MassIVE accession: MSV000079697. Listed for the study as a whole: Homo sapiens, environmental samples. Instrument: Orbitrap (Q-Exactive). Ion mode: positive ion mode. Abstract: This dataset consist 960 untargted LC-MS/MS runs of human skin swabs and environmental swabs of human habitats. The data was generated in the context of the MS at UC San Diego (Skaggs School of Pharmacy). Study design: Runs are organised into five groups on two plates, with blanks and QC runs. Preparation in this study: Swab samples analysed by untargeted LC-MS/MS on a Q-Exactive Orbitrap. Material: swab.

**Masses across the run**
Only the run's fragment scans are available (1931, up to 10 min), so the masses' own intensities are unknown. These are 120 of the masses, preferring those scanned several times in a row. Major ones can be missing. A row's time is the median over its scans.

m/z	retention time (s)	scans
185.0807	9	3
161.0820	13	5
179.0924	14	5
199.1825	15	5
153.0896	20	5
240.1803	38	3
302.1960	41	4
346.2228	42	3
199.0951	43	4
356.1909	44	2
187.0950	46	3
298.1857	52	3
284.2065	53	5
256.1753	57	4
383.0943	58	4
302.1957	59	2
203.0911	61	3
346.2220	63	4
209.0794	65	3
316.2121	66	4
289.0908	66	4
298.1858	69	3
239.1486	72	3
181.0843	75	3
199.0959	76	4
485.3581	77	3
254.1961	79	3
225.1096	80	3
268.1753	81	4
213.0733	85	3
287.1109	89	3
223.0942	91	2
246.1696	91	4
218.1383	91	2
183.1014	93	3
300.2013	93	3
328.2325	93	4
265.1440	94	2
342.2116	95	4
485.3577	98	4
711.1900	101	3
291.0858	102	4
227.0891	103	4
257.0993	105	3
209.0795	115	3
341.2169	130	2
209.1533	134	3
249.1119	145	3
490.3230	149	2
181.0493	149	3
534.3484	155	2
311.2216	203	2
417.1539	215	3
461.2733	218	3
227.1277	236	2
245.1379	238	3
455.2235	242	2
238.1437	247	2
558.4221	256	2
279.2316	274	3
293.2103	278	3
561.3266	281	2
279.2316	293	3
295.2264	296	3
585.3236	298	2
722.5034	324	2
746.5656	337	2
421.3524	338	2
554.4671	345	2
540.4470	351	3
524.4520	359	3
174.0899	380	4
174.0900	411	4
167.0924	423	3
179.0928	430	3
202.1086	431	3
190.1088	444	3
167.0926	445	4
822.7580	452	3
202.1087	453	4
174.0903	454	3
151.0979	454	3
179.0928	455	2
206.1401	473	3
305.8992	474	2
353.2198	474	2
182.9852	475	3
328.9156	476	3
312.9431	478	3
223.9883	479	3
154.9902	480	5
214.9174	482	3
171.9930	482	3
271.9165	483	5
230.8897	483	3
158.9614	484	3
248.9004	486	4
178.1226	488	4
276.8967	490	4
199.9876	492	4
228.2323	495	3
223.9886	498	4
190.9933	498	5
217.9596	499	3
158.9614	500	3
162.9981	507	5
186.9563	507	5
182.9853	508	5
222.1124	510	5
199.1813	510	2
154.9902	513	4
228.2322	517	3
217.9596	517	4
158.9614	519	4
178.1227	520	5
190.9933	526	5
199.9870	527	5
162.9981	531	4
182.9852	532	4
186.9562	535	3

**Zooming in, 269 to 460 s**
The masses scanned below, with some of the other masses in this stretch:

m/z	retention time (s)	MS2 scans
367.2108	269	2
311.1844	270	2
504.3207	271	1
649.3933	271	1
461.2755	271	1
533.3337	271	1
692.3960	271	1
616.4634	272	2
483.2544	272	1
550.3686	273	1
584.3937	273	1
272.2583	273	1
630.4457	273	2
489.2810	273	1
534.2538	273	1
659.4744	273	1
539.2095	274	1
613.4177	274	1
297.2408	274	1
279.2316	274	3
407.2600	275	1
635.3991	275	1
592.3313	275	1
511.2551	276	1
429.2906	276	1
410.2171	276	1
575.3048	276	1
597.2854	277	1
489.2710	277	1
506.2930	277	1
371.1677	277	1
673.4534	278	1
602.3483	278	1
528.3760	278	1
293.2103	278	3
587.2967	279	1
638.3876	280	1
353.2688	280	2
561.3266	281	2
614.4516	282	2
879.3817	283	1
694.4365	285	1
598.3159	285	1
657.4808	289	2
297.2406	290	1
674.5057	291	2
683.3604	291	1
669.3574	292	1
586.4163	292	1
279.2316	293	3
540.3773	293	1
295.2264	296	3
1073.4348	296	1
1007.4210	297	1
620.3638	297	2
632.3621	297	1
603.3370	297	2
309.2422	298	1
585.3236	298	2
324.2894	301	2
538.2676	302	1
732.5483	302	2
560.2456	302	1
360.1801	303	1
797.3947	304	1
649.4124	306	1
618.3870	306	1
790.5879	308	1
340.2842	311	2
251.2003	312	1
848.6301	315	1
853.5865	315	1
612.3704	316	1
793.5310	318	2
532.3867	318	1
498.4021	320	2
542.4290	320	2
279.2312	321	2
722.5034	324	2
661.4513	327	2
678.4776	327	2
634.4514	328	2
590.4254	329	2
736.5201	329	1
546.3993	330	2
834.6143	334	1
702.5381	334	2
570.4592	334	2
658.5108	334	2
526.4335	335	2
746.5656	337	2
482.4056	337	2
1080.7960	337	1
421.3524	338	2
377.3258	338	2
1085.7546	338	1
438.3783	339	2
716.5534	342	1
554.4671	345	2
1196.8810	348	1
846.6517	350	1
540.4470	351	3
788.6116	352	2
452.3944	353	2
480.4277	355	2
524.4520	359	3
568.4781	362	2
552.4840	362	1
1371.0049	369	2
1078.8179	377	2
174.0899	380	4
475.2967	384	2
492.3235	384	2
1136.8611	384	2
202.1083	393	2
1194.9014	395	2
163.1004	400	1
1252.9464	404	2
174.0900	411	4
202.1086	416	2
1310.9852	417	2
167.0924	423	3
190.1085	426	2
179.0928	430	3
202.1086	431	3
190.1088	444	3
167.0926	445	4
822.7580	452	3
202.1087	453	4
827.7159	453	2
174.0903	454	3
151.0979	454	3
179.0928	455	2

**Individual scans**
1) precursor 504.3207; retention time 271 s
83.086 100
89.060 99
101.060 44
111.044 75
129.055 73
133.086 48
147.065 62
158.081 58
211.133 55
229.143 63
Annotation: Low-mass fragments fit 129.055 C6H9O3+, 111.044 C6H7O2+, 101.060 C5H9O2+, 89.060 C4H9O2+, 83.086 C6H11+. Commonly read as 89.060 (polyethylene glycol unit), though other structures fit. Formula: undetermined. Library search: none.

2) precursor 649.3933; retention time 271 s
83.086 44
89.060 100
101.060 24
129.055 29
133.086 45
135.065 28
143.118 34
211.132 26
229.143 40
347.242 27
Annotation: Best ion formula, uncertain: C36H57O10+. This ion alone may not settle the call.
Assigned peaks: m/z 83.086 C6H11+; m/z 101.060 C5H9O2+; m/z 129.055 C6H9O3+; m/z 135.065 C5H11O4+; m/z 211.132 C12H19O3+; m/z 229.143 C12H21O4+; m/z 347.242 C18H35O6+

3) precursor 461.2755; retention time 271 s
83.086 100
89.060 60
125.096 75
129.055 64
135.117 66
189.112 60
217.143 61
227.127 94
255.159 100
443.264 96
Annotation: Best ion formula, uncertain: C23H41O9+.
Assigned peaks: m/z 83.086 C6H11+; m/z 89.060 C4H9O2+; m/z 125.096 C8H13O+; m/z 129.055 C6H9O3+; m/z 135.117 C10H15+; m/z 189.112 C9H17O4+; m/z 217.143 C11H21O4+; m/z 227.127 C12H19O4+; m/z 255.159 C14H23O4+; m/z 443.264 C23H39O8+

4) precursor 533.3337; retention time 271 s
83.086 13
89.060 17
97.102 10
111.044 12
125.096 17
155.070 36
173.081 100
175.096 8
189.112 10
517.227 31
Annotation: Best ion formula, uncertain: C27H49O10+.
Assigned peaks: m/z 83.086 C6H11+; m/z 89.060 C4H9O2+; m/z 97.102 C7H13+; m/z 111.044 C6H7O2+; m/z 125.096 C8H13O+; m/z 155.070 C8H11O3+; m/z 173.081 C8H13O4+; m/z 175.096 C8H15O4+; m/z 189.112 C9H17O4+

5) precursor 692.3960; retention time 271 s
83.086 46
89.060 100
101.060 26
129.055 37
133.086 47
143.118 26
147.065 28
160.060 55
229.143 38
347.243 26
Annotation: Low-mass fragments fit 129.055 C6H9O3+, 101.060 C5H9O2+, 89.060 C4H9O2+, 83.086 C6H11+. Commonly read as 89.060 (polyethylene glycol unit), though other structures fit. Formula: undetermined. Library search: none.

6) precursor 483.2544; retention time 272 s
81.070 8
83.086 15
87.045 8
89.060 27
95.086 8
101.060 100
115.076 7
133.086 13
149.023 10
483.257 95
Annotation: Candidate ion formulas, none certain: C20H39N2O11+, score 0.55. If C20H39N2O11+: fragment formulas: 149.023 C8H5O3+, 115.076 C6H11O2+, 101.060 C5H9O2+, 95.086 C7H11+, 89.060 C4H9O2+, 87.045 C4H7O2+, 83.086 C6H11+, 81.070 C6H9+. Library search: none.

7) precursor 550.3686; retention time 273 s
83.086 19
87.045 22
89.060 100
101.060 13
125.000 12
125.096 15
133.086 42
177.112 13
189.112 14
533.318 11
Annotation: Low-mass fragments fit 125.096 C8H13O+, 101.060 C5H9O2+, 89.060 C4H9O2+, 87.045 C4H7O2+, 83.086 C6H11+. Commonly read as 89.060 (polyethylene glycol unit), though other structures fit. Formula: undetermined. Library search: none.

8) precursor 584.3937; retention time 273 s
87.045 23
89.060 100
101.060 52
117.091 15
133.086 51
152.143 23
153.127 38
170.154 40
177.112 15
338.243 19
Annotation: Low-mass fragments fit 153.127 C10H17O+, 152.143 C10H18N+, 117.091 C6H13O2+, 101.060 C5H9O2+, 89.060 C4H9O2+, 87.045 C4H7O2+. Commonly read as 89.060 (polyethylene glycol unit), though other structures fit. Formula: undetermined. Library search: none.

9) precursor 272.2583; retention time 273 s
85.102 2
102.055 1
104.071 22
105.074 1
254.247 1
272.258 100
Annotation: [M+H]+ of C16H33NO2; probably 2-(Dodecyldimethylammonio)acetate, CCCCCCCCCCCC[N+](C)(C)CC(=O)[O-] or a near isomer.
Assigned peaks: m/z 85.102 C6H13+; m/z 104.071 C4H10NO2+; m/z 272.258 C16H34NO2+ precursor

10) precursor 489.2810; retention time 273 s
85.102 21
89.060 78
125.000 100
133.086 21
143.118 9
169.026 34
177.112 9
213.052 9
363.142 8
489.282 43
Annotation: Low-mass fragments fit 89.060 C4H9O2+, 85.102 C6H13+. Commonly read as 89.060 (polyethylene glycol unit), though other structures fit. Candidate ion formulas, none certain: C26H42NaO7+, score 0.16. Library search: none.

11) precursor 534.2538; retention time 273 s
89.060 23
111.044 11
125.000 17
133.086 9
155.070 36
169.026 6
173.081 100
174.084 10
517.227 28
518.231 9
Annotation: Ion C24H40NO12+, likely [M+NH4]+ of C24H36O12; structure open.
Possible structures for C24H36O12 [M+NH4]+ (probability): 0.22 O=C1CCCCC(=O)OCCOC(=O)CCCCC(=O)OCCOC(=O)CCCCC(=O)OCCO1 (in silico); 0.78 not listed
Assigned peaks: m/z 89.060 C4H9O2+; m/z 111.044 C6H7O2+; m/z 155.070 C8H11O3+; m/z 173.081 C8H13O4+; m/z 517.227 C24H37O12+

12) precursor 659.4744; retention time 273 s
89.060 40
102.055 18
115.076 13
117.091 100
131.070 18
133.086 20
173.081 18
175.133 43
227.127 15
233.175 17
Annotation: Low-mass fragments fit 131.070 C6H11O3+, 117.091 C6H13O2+, 115.076 C6H11O2+, 102.055 C4H8NO2+, 89.060 C4H9O2+. Commonly read as 89.060 (polyethylene glycol unit), though other structures fit. Formula: undetermined. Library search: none.

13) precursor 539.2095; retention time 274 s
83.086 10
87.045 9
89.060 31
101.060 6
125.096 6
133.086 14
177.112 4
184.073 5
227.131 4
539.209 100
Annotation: Appears at about the same time as scan 11, and together they fit one molecule, C24H36O12, as [M+NH4]+ there and [M+Na]+ here. So this ion is probably C24H36NaO12+.
Assigned peaks: m/z 83.086 C6H11+; m/z 87.045 C4H7O2+; m/z 89.060 C4H9O2+; m/z 101.060 C5H9O2+; m/z 125.096 C8H13O+; m/z 177.112 C8H17O4+; m/z 539.209 C24H36NaO12+ precursor

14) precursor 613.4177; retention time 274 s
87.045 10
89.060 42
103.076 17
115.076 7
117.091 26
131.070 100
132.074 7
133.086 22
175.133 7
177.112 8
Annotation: Low-mass fragments fit 131.070 C6H11O3+, 117.091 C6H13O2+, 115.076 C6H11O2+, 103.076 C5H11O2+, 89.060 C4H9O2+, 87.045 C4H7O2+. Commonly read as 89.060 (polyethylene glycol unit), though other structures fit. Formula: undetermined. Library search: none.

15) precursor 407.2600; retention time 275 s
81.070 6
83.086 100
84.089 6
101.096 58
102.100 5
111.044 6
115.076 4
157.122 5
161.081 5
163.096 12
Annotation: Low-mass fragments fit 111.044 C6H7O2+, 101.096 C6H13O+, 83.086 C6H11+, 81.070 C6H9+. Formula: undetermined. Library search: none.

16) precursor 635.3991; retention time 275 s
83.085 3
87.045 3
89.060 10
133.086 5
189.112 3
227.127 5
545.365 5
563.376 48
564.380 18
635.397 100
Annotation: Low-mass fragments fit 89.060 C4H9O2+, 87.045 C4H7O2+, 83.085 C6H11+. Commonly read as 89.060 (polyethylene glycol unit), though other structures fit. Formula: undetermined. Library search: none.

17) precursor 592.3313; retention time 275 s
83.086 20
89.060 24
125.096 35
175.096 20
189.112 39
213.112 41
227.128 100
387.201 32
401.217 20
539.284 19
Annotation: Best ion formula, uncertain: C28H50NO12+.
Assigned peaks: m/z 83.086 C6H11+; m/z 89.060 C4H9O2+; m/z 125.096 C8H13O+; m/z 175.096 C8H15O4+; m/z 189.112 C9H17O4+; m/z 213.112 C11H17O4+; m/z 227.128 C12H19O4+; m/z 387.201 C19H31O8+; m/z 401.217 C20H33O8+; m/z 539.284 C28H43O10+

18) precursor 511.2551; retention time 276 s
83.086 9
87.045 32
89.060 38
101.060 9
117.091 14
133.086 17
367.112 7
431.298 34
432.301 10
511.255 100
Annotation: Best ion formula, uncertain: C27H35N4O6+. The call may need more than this one scan.
Assigned peaks: m/z 83.086 C6H11+; m/z 87.045 C4H7O2+; m/z 101.060 C5H9O2+; m/z 117.091 C6H13O2+; m/z 511.255 C27H35N4O6+ precursor

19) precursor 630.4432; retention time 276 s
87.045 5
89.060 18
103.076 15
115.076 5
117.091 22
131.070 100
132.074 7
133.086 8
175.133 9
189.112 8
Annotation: Ion C30H64NO12+, likely [M+NH4]+ of C30H60O12; structure open. A better scan would help confirm this.
Assigned peaks: m/z 87.045 C4H7O2+; m/z 89.060 C4H9O2+; m/z 103.076 C5H11O2+; m/z 115.076 C6H11O2+; m/z 117.091 C6H13O2+; m/z 131.070 C6H11O3+; m/z 175.133 C9H19O3+; m/z 189.112 C9H17O4+

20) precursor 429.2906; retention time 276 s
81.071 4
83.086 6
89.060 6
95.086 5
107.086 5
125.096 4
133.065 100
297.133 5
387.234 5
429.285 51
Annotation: Low-mass fragments fit 89.060 C4H9O2+, 83.086 C6H11+. Formula: undetermined. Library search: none.

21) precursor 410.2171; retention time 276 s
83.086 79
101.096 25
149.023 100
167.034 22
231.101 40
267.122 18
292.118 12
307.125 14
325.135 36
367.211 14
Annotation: Likely metal adduct ion.

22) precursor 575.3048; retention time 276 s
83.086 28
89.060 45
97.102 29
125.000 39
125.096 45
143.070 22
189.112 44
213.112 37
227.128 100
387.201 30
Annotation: Best ion formula, uncertain: C28H47O12+.
Assigned peaks: m/z 83.086 C6H11+; m/z 89.060 C4H9O2+; m/z 97.102 C7H13+; m/z 125.096 C8H13O+; m/z 143.070 C7H11O3+; m/z 189.112 C9H17O4+; m/z 213.112 C11H17O4+; m/z 227.128 C12H19O4+; m/z 387.201 C19H31O8+

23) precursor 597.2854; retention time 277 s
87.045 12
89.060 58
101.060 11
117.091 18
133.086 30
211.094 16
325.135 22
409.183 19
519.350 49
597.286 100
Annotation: Best ion formula, uncertain: C28H46NaO12+.
Assigned peaks: m/z 87.045 C4H7O2+; m/z 89.060 C4H9O2+; m/z 101.060 C5H9O2+; m/z 117.091 C6H13O2+; m/z 211.094 C9H16NaO4+; m/z 409.183 C19H30NaO8+; m/z 597.286 C28H46NaO12+ precursor

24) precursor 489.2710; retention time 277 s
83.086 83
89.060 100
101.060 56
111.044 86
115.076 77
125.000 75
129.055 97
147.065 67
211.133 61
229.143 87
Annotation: Best ion formula, uncertain: C25H37N4O6+. The call may need more than this one scan.
Assigned peaks: m/z 83.086 C6H11+; m/z 101.060 C5H9O2+; m/z 111.044 C6H7O2+; m/z 115.076 C6H11O2+; m/z 129.055 C6H9O3+; m/z 147.065 C6H11O4+; m/z 211.133 C12H19O3+; m/z 229.143 C12H21O4+

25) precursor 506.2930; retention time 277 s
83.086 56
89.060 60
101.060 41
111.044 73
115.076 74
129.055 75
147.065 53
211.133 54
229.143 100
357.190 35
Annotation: Low-mass fragments fit 129.055 C6H9O3+, 115.076 C6H11O2+, 111.044 C6H7O2+, 101.060 C5H9O2+, 89.060 C4H9O2+, 83.086 C6H11+. Commonly read as 89.060 (polyethylene glycol unit), though other structures fit. Formula: undetermined. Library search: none.

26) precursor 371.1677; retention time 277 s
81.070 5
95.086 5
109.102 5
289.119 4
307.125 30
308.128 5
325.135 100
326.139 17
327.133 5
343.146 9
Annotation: Low-mass fragments fit 109.102 C8H13+, 95.086 C7H11+, 81.070 C6H9+. Formula: undetermined. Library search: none.

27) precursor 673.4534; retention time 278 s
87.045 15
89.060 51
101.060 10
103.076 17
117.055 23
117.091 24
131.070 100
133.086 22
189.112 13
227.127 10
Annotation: Low-mass fragments fit 131.070 C6H11O3+, 117.091 C6H13O2+, 117.055 C5H9O3+, 103.076 C5H11O2+, 101.060 C5H9O2+, 89.060 C4H9O2+, 87.045 C4H7O2+. Commonly read as 89.060 (polyethylene glycol unit), though other structures fit. Candidate ion formulas, none certain: C36H65O11+, score 0.37. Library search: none.

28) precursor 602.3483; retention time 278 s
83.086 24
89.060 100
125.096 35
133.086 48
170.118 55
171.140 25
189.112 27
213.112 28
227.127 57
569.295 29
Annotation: Low-mass fragments fit 125.096 C8H13O+, 89.060 C4H9O2+, 83.086 C6H11+. Commonly read as 89.060 (polyethylene glycol unit), though other structures fit. Formula: undetermined. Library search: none.

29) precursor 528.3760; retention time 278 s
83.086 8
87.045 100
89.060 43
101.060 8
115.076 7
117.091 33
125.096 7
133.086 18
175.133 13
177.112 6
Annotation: Low-mass fragments fit 125.096 C8H13O+, 117.091 C6H13O2+, 115.076 C6H11O2+, 101.060 C5H9O2+, 89.060 C4H9O2+, 87.045 C4H7O2+, 83.086 C6H11+. Commonly read as 89.060 (polyethylene glycol unit), though other structures fit. Formula: undetermined. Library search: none.

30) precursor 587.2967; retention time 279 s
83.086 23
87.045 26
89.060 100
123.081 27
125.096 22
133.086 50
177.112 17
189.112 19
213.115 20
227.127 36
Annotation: Low-mass fragments fit 125.096 C8H13O+, 123.081 C8H11O+, 89.060 C4H9O2+, 87.045 C4H7O2+, 83.086 C6H11+. Commonly read as 89.060 (polyethylene glycol unit), though other structures fit. Candidate ion formulas, none certain: C31H43N2O9+, score 0.15. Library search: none.

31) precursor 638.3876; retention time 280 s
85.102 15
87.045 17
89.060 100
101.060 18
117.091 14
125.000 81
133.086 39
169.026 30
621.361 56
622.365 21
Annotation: Mass differences fit NH3 to 621.361. Low-mass fragments fit 117.091 C6H13O2+, 101.060 C5H9O2+, 89.060 C4H9O2+, 87.045 C4H7O2+, 85.102 C6H13+. Commonly read as 89.060 (polyethylene glycol unit), though other structures fit. Candidate ion formulas, none certain: C32H57NNaO10+, score 0.45. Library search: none.

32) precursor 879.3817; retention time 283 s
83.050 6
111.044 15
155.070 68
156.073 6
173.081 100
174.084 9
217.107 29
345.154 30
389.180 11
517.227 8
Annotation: Low-mass fragments fit 111.044 C6H7O2+, 83.050 C5H7O+. Formula: undetermined. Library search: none.

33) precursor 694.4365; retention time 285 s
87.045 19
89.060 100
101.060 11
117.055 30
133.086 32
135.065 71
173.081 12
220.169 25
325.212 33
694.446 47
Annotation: Low-mass fragments fit 117.055 C5H9O3+, 101.060 C5H9O2+, 89.060 C4H9O2+, 87.045 C4H7O2+. Commonly read as 89.060 (polyethylene glycol unit), though other structures fit. Formula: undetermined. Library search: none.

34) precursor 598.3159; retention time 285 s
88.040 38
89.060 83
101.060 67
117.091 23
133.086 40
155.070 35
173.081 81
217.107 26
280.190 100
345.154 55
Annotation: Low-mass fragments fit 117.091 C6H13O2+, 101.060 C5H9O2+, 89.060 C4H9O2+, 88.040 C3H6NO2+. Commonly read as 89.060 (polyethylene glycol unit), though other structures fit. Formula: undetermined. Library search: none.

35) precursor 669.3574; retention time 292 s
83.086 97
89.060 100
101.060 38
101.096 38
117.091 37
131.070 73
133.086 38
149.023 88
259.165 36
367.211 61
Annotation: Low-mass fragments fit 131.070 C6H11O3+, 117.091 C6H13O2+, 101.096 C6H13O+, 101.060 C5H9O2+, 89.060 C4H9O2+, 83.086 C6H11+. Commonly read as 89.060 (polyethylene glycol unit), though other structures fit. Formula: undetermined. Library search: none.

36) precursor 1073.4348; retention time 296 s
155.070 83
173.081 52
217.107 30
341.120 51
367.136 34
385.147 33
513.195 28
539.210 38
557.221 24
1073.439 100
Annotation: Formula: undetermined. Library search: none.

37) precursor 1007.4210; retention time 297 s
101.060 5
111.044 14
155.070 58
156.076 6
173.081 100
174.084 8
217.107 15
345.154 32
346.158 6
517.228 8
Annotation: Low-mass fragments fit 111.044 C6H7O2+, 101.060 C5H9O2+. Formula: undetermined. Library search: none.

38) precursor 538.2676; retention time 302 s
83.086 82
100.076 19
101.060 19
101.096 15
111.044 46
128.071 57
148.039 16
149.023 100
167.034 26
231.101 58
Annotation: Low-mass fragments fit 128.071 C6H10NO2+, 111.044 C6H7O2+, 101.096 C6H13O+, 101.060 C5H9O2+, 100.076 C5H10NO+, 83.086 C6H11+. Formula: undetermined. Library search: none.

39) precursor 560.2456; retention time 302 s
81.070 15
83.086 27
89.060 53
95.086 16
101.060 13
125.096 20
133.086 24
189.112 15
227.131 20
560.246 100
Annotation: Low-mass fragments fit 125.096 C8H13O+, 101.060 C5H9O2+, 95.086 C7H11+, 89.060 C4H9O2+, 83.086 C6H11+, 81.070 C6H9+. Commonly read as 89.060 (polyethylene glycol unit), though other structures fit. Candidate ion formulas, none certain: C22H43NO13P+, score 0.16. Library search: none.

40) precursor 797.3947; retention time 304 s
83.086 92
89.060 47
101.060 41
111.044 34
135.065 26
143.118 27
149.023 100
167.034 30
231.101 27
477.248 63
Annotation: Low-mass fragments fit 111.044 C6H7O2+, 101.060 C5H9O2+, 89.060 C4H9O2+, 83.086 C6H11+. Commonly read as 89.060 (polyethylene glycol unit), though other structures fit. Formula: undetermined. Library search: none.

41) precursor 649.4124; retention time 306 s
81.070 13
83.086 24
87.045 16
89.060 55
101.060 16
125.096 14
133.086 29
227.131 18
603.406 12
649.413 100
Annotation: Mass differences fit CH2O2 to 603.406. Low-mass fragments fit 125.096 C8H13O+, 101.060 C5H9O2+, 89.060 C4H9O2+, 87.045 C4H7O2+, 83.086 C6H11+, 81.070 C6H9+. Commonly read as 89.060 (polyethylene glycol unit), though other structures fit. Formula: undetermined. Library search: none.

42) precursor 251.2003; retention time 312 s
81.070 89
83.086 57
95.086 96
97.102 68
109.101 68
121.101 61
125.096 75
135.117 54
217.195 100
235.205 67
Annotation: Ion formula C16H27O2+; adduct and structure open.
Assigned peaks: m/z 81.070 C6H9+; m/z 83.086 C6H11+; m/z 95.086 C7H11+; m/z 97.102 C7H13+; m/z 109.101 C8H13+; m/z 121.101 C9H13+; m/z 125.096 C8H13O+; m/z 135.117 C10H15+

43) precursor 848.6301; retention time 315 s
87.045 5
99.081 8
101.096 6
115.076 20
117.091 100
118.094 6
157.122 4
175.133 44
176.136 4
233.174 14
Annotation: Likely CC(O)COC(C)COC(C)COC(C)COC(C)COC(C)COC(C)COC(C)COC(C)COC(C)COC(C)COC(C)COC(C)COC(C)CO (C42H86O15, [M+NH4]+).
Possible structures for C42H86O15 [M+NH4]+ (probability): 0.78 CC(O)COC(C)COC(C)COC(C)COC(C)COC(C)COC(C)COC(C)COC(C)COC(C)COC(C)COC(C)COC(C)COC(C)CO; 0.22 not listed
Assigned peaks: m/z 87.045 C4H7O2+; m/z 99.081 C6H11O+; m/z 101.096 C6H13O+; m/z 115.076 C6H11O2+; m/z 117.091 C6H13O2+; m/z 175.133 C9H19O3+; m/z 233.174 C12H25O4+

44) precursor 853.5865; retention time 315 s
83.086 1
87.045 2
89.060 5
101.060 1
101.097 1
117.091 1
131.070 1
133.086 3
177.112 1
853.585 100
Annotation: Comes out with scan 43, and the two masses fit one molecule, C42H86O15, as [M+NH4]+ there and [M+Na]+ here. [M+Na]+ of C42H86O15; best candidate, uncertain: CC(O)COC(C)COC(C)COC(C)COC(C)COC(C)COC(C)COC(C)COC(C)COC(C)COC(C)COC(C)COC(C)COC(C)CO. Class: Organooxygen compounds. This ion alone may not settle the call.
Assigned peaks: m/z 83.086 C6H11+; m/z 87.045 C4H7O2+; m/z 89.060 C4H9O2+; m/z 101.060 C5H9O2+; m/z 101.097 C6H13O+; m/z 117.091 C6H13O2+; m/z 131.070 C6H11O3+; m/z 177.112 C8H17O4+; m/z 853.585 C42H86NaO15+ precursor

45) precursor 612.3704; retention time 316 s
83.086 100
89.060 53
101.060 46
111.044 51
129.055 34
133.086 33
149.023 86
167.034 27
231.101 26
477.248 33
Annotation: Low-mass fragments fit 129.055 C6H9O3+, 111.044 C6H7O2+, 101.060 C5H9O2+, 89.060 C4H9O2+, 83.086 C6H11+. Commonly read as 89.060 (polyethylene glycol unit), though other structures fit. Formula: undetermined. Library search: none.

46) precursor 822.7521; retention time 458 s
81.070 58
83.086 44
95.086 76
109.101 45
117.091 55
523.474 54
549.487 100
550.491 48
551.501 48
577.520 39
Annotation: Ion formula C51H100NO6+; adduct and structure open.
Assigned peaks: m/z 81.070 C6H9+; m/z 83.086 C6H11+; m/z 95.086 C7H11+; m/z 109.101 C8H13+; m/z 117.091 C6H13O2+; m/z 523.474 C33H63O4+; m/z 549.487 C35H65O4+; m/z 577.520 C37H69O4+

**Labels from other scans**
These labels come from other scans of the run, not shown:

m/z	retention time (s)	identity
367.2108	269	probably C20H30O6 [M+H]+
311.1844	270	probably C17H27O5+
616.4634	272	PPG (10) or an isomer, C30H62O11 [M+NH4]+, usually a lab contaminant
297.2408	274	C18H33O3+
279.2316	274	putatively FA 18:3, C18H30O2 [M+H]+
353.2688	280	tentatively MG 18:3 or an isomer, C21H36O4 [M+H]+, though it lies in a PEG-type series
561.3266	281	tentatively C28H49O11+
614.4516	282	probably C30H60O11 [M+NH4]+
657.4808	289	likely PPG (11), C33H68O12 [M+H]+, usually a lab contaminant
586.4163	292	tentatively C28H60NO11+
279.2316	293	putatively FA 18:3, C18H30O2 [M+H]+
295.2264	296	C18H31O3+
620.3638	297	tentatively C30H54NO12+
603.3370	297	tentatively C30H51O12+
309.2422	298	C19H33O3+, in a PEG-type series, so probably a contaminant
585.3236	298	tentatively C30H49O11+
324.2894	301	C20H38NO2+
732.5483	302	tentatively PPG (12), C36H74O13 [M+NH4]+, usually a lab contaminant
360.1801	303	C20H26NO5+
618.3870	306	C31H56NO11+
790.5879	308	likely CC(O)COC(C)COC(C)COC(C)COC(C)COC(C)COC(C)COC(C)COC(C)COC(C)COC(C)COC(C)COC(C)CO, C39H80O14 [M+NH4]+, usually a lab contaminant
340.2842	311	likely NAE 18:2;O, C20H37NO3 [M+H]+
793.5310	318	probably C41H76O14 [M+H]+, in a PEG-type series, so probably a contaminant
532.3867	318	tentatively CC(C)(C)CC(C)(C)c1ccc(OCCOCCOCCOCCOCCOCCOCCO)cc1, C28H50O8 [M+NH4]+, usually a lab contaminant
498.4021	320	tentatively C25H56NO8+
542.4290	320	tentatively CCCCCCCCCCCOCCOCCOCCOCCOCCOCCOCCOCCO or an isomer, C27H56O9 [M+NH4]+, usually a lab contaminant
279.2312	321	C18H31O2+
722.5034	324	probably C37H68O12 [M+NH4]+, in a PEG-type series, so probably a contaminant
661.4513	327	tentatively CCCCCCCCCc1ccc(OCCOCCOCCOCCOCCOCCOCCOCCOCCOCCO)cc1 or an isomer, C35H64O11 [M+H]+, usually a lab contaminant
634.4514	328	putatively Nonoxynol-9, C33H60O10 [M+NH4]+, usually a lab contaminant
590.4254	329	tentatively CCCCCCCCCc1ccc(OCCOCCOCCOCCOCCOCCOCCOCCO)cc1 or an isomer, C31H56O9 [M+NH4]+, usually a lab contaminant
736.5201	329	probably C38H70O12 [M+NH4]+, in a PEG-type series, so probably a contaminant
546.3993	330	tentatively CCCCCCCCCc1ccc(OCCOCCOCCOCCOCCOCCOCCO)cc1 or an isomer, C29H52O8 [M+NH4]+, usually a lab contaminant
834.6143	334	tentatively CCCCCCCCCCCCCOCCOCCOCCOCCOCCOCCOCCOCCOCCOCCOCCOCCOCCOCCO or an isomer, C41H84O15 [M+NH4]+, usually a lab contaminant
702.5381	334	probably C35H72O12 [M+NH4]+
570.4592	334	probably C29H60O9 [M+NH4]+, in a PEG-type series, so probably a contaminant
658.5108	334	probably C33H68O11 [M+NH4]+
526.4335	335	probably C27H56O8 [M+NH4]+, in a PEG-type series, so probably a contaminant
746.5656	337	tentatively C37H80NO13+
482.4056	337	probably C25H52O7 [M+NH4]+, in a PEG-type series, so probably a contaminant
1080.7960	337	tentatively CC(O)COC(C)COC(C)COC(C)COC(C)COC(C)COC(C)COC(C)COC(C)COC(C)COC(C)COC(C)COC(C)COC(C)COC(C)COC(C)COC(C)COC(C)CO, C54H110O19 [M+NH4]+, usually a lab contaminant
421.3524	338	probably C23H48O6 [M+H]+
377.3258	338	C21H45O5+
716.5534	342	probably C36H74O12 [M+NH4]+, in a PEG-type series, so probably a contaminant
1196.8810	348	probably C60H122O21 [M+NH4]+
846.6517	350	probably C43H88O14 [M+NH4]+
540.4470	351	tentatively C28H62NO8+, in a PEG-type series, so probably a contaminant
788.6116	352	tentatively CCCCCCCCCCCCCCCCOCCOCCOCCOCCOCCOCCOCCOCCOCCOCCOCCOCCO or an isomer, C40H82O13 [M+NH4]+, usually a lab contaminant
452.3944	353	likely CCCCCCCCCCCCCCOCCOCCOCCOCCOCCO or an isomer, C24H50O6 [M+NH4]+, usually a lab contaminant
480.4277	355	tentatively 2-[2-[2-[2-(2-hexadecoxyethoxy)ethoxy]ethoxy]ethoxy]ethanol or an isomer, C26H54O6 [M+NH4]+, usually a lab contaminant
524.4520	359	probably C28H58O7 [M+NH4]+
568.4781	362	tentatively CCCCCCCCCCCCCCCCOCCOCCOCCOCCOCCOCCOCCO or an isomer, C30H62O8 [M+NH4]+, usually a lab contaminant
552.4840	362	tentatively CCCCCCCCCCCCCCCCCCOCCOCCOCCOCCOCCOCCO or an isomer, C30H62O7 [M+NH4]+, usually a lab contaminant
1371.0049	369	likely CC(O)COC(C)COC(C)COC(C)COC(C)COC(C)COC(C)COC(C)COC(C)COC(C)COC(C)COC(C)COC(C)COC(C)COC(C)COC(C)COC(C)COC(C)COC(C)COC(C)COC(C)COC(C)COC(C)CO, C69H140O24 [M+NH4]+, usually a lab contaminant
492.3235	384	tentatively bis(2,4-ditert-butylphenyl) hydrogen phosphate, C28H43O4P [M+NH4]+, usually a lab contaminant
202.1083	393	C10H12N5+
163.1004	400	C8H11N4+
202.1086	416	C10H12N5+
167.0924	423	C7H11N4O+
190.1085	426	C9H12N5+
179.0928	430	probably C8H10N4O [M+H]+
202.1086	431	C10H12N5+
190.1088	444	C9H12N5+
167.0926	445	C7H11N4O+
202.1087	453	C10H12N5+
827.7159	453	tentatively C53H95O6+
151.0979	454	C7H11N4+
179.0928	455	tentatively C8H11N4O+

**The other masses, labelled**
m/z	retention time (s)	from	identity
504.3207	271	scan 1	unassigned
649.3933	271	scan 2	tentatively C36H57O10+
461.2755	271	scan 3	tentatively C23H41O9+
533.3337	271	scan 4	tentatively C27H49O10+
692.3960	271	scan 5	unassigned
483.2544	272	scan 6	unassigned
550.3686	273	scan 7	unassigned
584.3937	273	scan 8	unassigned
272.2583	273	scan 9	likely 2-(Dodecyldimethylammonio)acetate or an isomer, C16H33NO2 [M+H]+, usually a lab contaminant
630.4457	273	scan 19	probably C30H60O12 [M+NH4]+
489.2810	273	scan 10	unassigned
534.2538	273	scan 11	probably C24H36O12 [M+NH4]+
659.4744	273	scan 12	unassigned
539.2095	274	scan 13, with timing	probably [M+Na]+ of the molecule that gives 534.2538 (C24H36O12)
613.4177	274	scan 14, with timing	probably [M+H]+ of the molecule that gives 630.4457 (C30H60O12)
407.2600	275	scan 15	unassigned
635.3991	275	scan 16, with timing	probably [M+Na]+ of the molecule that gives 630.4457 (C30H60O12)
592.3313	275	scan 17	tentatively C28H50NO12+
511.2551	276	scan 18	tentatively C27H35N4O6+
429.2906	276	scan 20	unassigned
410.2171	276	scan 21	probably a metal adduct ion
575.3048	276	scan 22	tentatively C28H47O12+
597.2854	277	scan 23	tentatively C28H46NaO12+
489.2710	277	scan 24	tentatively C25H37N4O6+
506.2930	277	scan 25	unassigned
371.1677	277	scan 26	unassigned
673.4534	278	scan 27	unassigned
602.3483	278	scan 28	unassigned
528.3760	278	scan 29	unassigned
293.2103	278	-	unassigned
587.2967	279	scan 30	unassigned
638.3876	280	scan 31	unassigned
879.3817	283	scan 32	unassigned
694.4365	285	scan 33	unassigned
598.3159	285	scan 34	unassigned
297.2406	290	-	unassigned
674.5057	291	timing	probably [M+NH4]+ of the molecule that gives 657.4808 (likely PPG (11)), usually a lab contaminant
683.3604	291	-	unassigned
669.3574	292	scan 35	unassigned
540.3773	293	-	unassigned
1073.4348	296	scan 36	unassigned
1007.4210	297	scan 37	unassigned
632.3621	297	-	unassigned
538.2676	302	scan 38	unassigned
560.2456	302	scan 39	unassigned
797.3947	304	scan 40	unassigned
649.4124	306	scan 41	unassigned
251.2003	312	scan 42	C16H27O2+
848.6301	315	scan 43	likely CC(O)COC(C)COC(C)COC(C)COC(C)COC(C)COC(C)COC(C)COC(C)COC(C)COC(C)COC(C)COC(C)COC(C)CO, C42H86O15 [M+NH4]+, usually a lab contaminant
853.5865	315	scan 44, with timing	probably [M+Na]+ of the molecule that gives 848.6301 (C42H86O15), usually a lab contaminant
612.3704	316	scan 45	unassigned
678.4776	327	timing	probably [M+NH4]+ of the molecule that gives 661.4513 (C35H64O11), usually a lab contaminant
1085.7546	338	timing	probably [M+Na]+ of the molecule that gives 1080.7960 (C54H110O19), usually a lab contaminant
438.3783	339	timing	probably [M+NH4]+ of the molecule that gives 421.3524 (C23H48O6)
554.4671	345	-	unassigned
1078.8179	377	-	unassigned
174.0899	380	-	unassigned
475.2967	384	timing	probably [M+H]+ of the molecule that gives 492.3235 (C28H43O4P), usually a lab contaminant
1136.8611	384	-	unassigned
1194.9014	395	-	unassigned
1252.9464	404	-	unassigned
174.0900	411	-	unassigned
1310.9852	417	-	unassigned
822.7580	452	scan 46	C51H100NO6+
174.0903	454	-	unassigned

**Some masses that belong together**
- At 273 s, 3 masses probably come from one molecule, C30H60O12: 630.4457 [M+NH4]+, 613.4177 [M+H]+ and 635.3991 [M+Na]+.
- At 273 s, 2 masses probably come from one molecule, C24H36O12: 534.2538 [M+NH4]+ and 539.2095 [M+Na]+.
- At 289 s, 2 masses probably come from one molecule, likely PPG (11) (C33H68O12), usually a lab contaminant: 657.4808 [M+H]+ and 674.5057 [M+NH4]+.
- At 315 s, 2 masses probably come from one molecule, likely CC(O)COC(C)COC(C)COC(C)COC(C)COC(C)COC(C)COC(C)COC(C)COC(C)COC(C)COC(C)COC(C)COC(C)CO (C42H86O15), usually a lab contaminant: 848.6301 [M+NH4]+ and 853.5865 [M+Na]+.
- At 327 s, 2 masses probably come from one molecule, tentatively CCCCCCCCCc1ccc(OCCOCCOCCOCCOCCOCCOCCOCCOCCOCCO)cc1 or an isomer (C35H64O11), usually a lab contaminant: 661.4513 [M+H]+ and 678.4776 [M+NH4]+.
- At 337 s, 2 masses probably come from one molecule, tentatively CC(O)COC(C)COC(C)COC(C)COC(C)COC(C)COC(C)COC(C)COC(C)COC(C)COC(C)COC(C)COC(C)COC(C)COC(C)COC(C)COC(C)COC(C)CO (C54H110O19), usually a lab contaminant: 1080.7960 [M+NH4]+ and 1085.7546 [M+Na]+.
- At 338 s, 2 masses probably come from one molecule, C23H48O6: 421.3524 [M+H]+ and 438.3783 [M+NH4]+.
- At 384 s, 2 masses probably come from one molecule, tentatively bis(2,4-ditert-butylphenyl) hydrogen phosphate (C28H43O4P), usually a lab contaminant: 492.3235 [M+NH4]+ and 475.2967 [M+H]+.